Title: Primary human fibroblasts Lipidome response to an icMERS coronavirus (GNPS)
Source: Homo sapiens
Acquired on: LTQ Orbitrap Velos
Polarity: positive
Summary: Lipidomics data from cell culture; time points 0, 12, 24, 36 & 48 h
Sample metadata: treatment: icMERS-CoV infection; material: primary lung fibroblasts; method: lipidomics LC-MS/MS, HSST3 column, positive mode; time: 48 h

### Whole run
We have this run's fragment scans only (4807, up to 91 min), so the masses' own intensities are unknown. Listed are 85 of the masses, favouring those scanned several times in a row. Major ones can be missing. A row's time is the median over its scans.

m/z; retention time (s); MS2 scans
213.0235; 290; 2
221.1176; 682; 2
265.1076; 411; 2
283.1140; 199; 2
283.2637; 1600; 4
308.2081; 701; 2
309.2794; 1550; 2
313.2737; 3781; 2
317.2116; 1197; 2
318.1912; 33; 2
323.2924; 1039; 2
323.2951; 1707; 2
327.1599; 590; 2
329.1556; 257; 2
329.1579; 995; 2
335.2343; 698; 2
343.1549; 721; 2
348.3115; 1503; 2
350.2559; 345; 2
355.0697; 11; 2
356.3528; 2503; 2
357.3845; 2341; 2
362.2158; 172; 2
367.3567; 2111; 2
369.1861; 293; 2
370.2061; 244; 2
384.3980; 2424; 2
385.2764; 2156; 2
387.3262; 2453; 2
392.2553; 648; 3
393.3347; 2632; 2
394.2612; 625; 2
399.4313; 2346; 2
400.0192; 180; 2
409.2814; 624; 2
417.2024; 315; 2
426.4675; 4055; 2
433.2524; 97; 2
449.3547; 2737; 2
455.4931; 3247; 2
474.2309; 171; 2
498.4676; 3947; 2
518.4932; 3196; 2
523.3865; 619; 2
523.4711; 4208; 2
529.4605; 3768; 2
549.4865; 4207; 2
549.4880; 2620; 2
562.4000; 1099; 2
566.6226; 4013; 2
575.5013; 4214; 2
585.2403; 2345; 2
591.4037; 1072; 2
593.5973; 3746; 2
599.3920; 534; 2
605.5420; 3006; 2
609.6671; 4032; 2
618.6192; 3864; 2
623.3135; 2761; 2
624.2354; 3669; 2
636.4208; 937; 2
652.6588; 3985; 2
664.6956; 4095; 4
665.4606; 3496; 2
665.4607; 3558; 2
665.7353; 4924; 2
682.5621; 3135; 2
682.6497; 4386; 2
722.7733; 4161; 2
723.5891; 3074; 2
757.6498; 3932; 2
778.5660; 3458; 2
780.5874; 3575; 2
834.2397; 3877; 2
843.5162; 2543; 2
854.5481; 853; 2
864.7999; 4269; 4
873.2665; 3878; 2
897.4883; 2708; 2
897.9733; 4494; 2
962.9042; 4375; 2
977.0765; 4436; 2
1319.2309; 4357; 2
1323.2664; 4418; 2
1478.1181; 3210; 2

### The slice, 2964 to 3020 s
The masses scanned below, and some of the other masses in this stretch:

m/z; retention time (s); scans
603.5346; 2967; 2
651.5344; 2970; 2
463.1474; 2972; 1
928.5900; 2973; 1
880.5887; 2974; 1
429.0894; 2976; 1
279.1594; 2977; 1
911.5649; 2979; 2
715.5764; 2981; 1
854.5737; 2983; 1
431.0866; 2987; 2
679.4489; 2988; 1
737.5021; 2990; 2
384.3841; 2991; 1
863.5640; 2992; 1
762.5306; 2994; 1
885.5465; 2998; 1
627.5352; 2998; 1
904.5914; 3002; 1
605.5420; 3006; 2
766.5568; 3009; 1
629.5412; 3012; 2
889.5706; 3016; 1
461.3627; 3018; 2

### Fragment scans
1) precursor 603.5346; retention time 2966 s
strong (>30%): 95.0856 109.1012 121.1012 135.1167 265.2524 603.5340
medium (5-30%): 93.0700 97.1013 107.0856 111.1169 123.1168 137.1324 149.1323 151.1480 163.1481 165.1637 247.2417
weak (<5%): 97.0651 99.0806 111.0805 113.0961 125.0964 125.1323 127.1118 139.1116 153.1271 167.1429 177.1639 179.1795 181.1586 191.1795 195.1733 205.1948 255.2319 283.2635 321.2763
Likely formula C39H72O5 ([M+H-H2O]+, ion C39H71O4+). Confidence 0.96. Likely class: Glycerolipids.
Peaks: 93.0700 C7H9+; 95.0856 C7H11+; 97.1013 C7H13+; 99.0806 C6H11O+; 107.0856 C8H11+; 109.1012 C8H13+; 111.0805 C7H11O+; 111.1169 C8H15+; 113.0961 C7H13O+; 121.1012 C9H13+; 123.1168 C9H15+; 125.1323 C9H17+; 135.1167 C10H15+; 137.1324 C10H17+; 149.1323 C11H17+; 151.1480 C11H19+; 153.1271 C10H17O+; 163.1481 C12H19+; 165.1637 C12H21+; 177.1639 C13H21+; 191.1795 C14H23+; 247.2417 C18H31+; 265.2524 C18H33O+; 283.2635 C18H35O2+; 603.5340 precursor

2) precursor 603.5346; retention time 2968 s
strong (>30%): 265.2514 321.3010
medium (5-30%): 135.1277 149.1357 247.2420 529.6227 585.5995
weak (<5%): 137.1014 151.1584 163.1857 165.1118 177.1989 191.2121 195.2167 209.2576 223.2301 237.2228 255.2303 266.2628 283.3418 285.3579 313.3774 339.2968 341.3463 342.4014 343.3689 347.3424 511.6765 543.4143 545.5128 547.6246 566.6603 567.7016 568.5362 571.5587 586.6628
Tentative composition C39H71O4+. Confidence 0.84.
Peaks: 247.2420 C18H31+; 265.2514 C18H33O+

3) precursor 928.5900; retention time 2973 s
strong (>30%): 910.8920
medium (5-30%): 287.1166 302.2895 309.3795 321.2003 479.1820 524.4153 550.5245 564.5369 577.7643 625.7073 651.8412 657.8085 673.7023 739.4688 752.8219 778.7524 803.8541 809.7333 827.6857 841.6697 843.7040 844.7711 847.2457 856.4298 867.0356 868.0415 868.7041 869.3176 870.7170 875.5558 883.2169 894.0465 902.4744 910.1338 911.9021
Tentative composition C49H87NO13P+. A better scan would help confirm this. Some main peaks are unassigned, so the spectrum may be mixed.

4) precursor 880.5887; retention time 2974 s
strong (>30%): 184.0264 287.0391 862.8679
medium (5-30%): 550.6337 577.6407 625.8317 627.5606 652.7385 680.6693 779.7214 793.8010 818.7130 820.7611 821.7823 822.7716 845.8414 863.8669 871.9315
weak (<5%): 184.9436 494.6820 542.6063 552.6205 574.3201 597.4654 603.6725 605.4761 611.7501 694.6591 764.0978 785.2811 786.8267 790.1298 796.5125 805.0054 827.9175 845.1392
Tentative composition C45H87NO13P+. This ion alone may not settle the call. Some main peaks are unassigned, so the spectrum may be mixed.

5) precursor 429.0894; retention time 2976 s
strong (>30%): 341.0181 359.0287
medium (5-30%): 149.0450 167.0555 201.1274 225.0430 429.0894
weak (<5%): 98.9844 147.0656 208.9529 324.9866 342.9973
Likely siloxane background ion. Confidence 0.95.

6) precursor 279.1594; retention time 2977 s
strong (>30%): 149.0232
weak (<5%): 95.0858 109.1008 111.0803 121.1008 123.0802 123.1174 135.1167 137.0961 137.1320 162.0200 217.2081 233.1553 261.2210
Level 2: Dibutyl phthalate | C16H22O4 | [M+H]+ | CCCCOC(=O)c1ccccc1C(=O)OCCCC Regioisomers cannot be ruled out by MS2. Class: Benzenoids / Benzene and substituted derivatives.
Peaks: 95.0858 C7H11+; 109.1008 C8H13+; 121.1008 C9H13+; 123.0802 C8H11O+; 123.1174 C9H15+; 135.1167 C10H15+; 137.0961 C9H13O+; 137.1320 C10H17+; 149.0232 C8H5O3+

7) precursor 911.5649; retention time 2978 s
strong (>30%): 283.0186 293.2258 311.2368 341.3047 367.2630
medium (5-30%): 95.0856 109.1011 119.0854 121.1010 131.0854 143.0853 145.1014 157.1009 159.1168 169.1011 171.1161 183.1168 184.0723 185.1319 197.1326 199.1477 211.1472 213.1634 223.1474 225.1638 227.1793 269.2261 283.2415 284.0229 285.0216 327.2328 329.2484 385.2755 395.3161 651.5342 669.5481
Likely formula C49H83O13P ([M+H]+, ion C49H84O13P+). Confidence 0.92. Likely class: Glycerophospholipids.
Peaks: 95.0856 C7H11+; 109.1011 C8H13+; 119.0854 C9H11+; 121.1010 C9H13+; 131.0854 C10H11+; 143.0853 C11H11+; 145.1014 C11H13+; 157.1009 C12H13+; 159.1168 C12H15+; 169.1011 C13H13+; 171.1161 C13H15+; 183.1168 C14H15+; 185.1319 C14H17+; 197.1326 C15H17+; 199.1477 C15H19+; 213.1634 C16H21+; 225.1638 C17H21+; 227.1793 C17H23+; 269.2261 C20H29+; 283.2415 C21H31+; 327.2328 C22H31O2+; 329.2484 C22H33O2+; 341.3047 C21H41O3+; 385.2755 C25H37O3+; 395.3161 C24H43O4+

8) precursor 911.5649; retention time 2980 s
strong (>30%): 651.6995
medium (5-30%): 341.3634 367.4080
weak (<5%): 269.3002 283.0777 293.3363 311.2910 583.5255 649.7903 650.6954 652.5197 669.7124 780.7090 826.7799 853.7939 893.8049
Ion formula C49H84O13P+; adduct and structure open. A better scan would help confirm this. Some main peaks are unassigned, so the spectrum may be mixed.

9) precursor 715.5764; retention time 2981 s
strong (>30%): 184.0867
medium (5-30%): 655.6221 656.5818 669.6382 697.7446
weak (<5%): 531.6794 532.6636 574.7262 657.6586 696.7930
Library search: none. Ranked ion formulas (unconfirmed): C40H80N2O6P+, score 0.08.

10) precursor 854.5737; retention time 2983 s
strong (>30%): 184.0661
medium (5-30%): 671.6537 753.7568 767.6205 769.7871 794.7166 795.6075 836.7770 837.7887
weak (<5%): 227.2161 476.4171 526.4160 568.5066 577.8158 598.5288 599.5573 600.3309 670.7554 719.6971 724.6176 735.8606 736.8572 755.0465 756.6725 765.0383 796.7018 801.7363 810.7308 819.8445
Tentative composition C50H81NO8P+. A better scan would help confirm this. Confidence 0.66.

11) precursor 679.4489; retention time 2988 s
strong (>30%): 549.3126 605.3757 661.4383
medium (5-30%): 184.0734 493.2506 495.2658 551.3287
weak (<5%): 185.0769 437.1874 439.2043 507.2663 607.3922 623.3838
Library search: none. Ranked ion formulas (unconfirmed): C44H59N2O4+, score 0.29. Precursor loses H2O to 661.4383.

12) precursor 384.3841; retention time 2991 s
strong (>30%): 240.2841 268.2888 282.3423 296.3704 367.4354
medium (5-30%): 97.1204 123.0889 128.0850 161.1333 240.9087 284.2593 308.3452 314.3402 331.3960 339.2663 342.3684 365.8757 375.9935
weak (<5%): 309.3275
Tentative composition C24H50NO2+. Some main peaks are unassigned, so the spectrum may be mixed.

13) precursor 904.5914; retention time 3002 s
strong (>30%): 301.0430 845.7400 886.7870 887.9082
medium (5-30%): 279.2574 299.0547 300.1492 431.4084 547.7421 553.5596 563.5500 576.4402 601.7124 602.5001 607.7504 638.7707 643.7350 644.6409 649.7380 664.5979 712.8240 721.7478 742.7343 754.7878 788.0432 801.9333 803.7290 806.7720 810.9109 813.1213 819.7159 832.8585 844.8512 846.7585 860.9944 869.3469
Tentative composition C47H87NO13P+. Some main peaks are unassigned, so the spectrum may be mixed.

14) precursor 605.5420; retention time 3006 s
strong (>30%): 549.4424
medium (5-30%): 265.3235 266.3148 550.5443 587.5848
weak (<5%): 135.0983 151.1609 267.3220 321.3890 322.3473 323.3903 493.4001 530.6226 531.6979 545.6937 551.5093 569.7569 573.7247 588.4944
Tentative composition C39H71O4+. What was isolated is the M+2 isotope of that ion.

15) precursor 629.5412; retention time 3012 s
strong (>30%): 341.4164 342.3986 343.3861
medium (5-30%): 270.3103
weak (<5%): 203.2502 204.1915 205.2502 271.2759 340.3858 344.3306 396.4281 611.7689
Tentative composition C41H71O4+. What was isolated is the M+2 isotope of that ion.

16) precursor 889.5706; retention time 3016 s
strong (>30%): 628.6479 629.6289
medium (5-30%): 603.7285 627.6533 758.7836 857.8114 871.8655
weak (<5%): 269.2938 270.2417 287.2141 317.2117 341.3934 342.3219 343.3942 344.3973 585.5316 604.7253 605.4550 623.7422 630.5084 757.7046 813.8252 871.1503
Tentative composition C47H84O13P+. What was isolated is the M+2 isotope of that ion.

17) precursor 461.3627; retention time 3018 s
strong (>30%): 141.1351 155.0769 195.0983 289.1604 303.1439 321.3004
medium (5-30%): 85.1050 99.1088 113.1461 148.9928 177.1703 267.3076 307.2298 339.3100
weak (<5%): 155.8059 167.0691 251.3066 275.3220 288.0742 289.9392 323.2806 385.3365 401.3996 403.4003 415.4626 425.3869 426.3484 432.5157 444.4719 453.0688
Tentative composition C29H49O4+. A better scan would help confirm this. Some main peaks are unassigned, so the spectrum may be mixed.

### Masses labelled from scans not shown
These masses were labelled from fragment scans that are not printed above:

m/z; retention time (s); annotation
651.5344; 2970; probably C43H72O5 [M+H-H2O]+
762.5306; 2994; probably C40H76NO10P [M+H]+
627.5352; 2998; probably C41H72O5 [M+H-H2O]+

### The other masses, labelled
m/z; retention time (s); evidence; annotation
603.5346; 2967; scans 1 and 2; probably C39H72O5 [M+H-H2O]+
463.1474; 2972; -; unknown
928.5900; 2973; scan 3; tentatively C49H87NO13P+ (the spectrum may be mixed)
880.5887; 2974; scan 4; tentatively C45H87NO13P+ (the spectrum may be mixed)
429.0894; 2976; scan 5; probably a siloxane background ion
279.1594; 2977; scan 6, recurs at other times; putatively Dibutyl phthalate or an isomer, C16H22O4 [M+H]+, usually a lab contaminant (perhaps background, or a peak's tail)
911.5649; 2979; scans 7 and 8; probably C49H83O13P [M+H]+
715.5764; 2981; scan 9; unknown
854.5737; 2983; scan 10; tentatively C50H81NO8P+
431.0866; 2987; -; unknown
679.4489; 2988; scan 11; unknown
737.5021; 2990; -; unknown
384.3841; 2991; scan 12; tentatively C24H50NO2+ (the spectrum may be mixed)
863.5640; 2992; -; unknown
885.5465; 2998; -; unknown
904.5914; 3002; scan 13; tentatively C47H87NO13P+ (the spectrum may be mixed)
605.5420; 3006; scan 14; perhaps an isotope peak of C39H71O4+
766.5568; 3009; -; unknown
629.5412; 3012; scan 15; perhaps an isotope peak of C41H71O4+
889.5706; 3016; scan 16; perhaps an isotope peak of C47H84O13P+
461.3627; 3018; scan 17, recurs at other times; tentatively C29H49O4+ (the spectrum may be mixed) (perhaps background, or a peak's tail)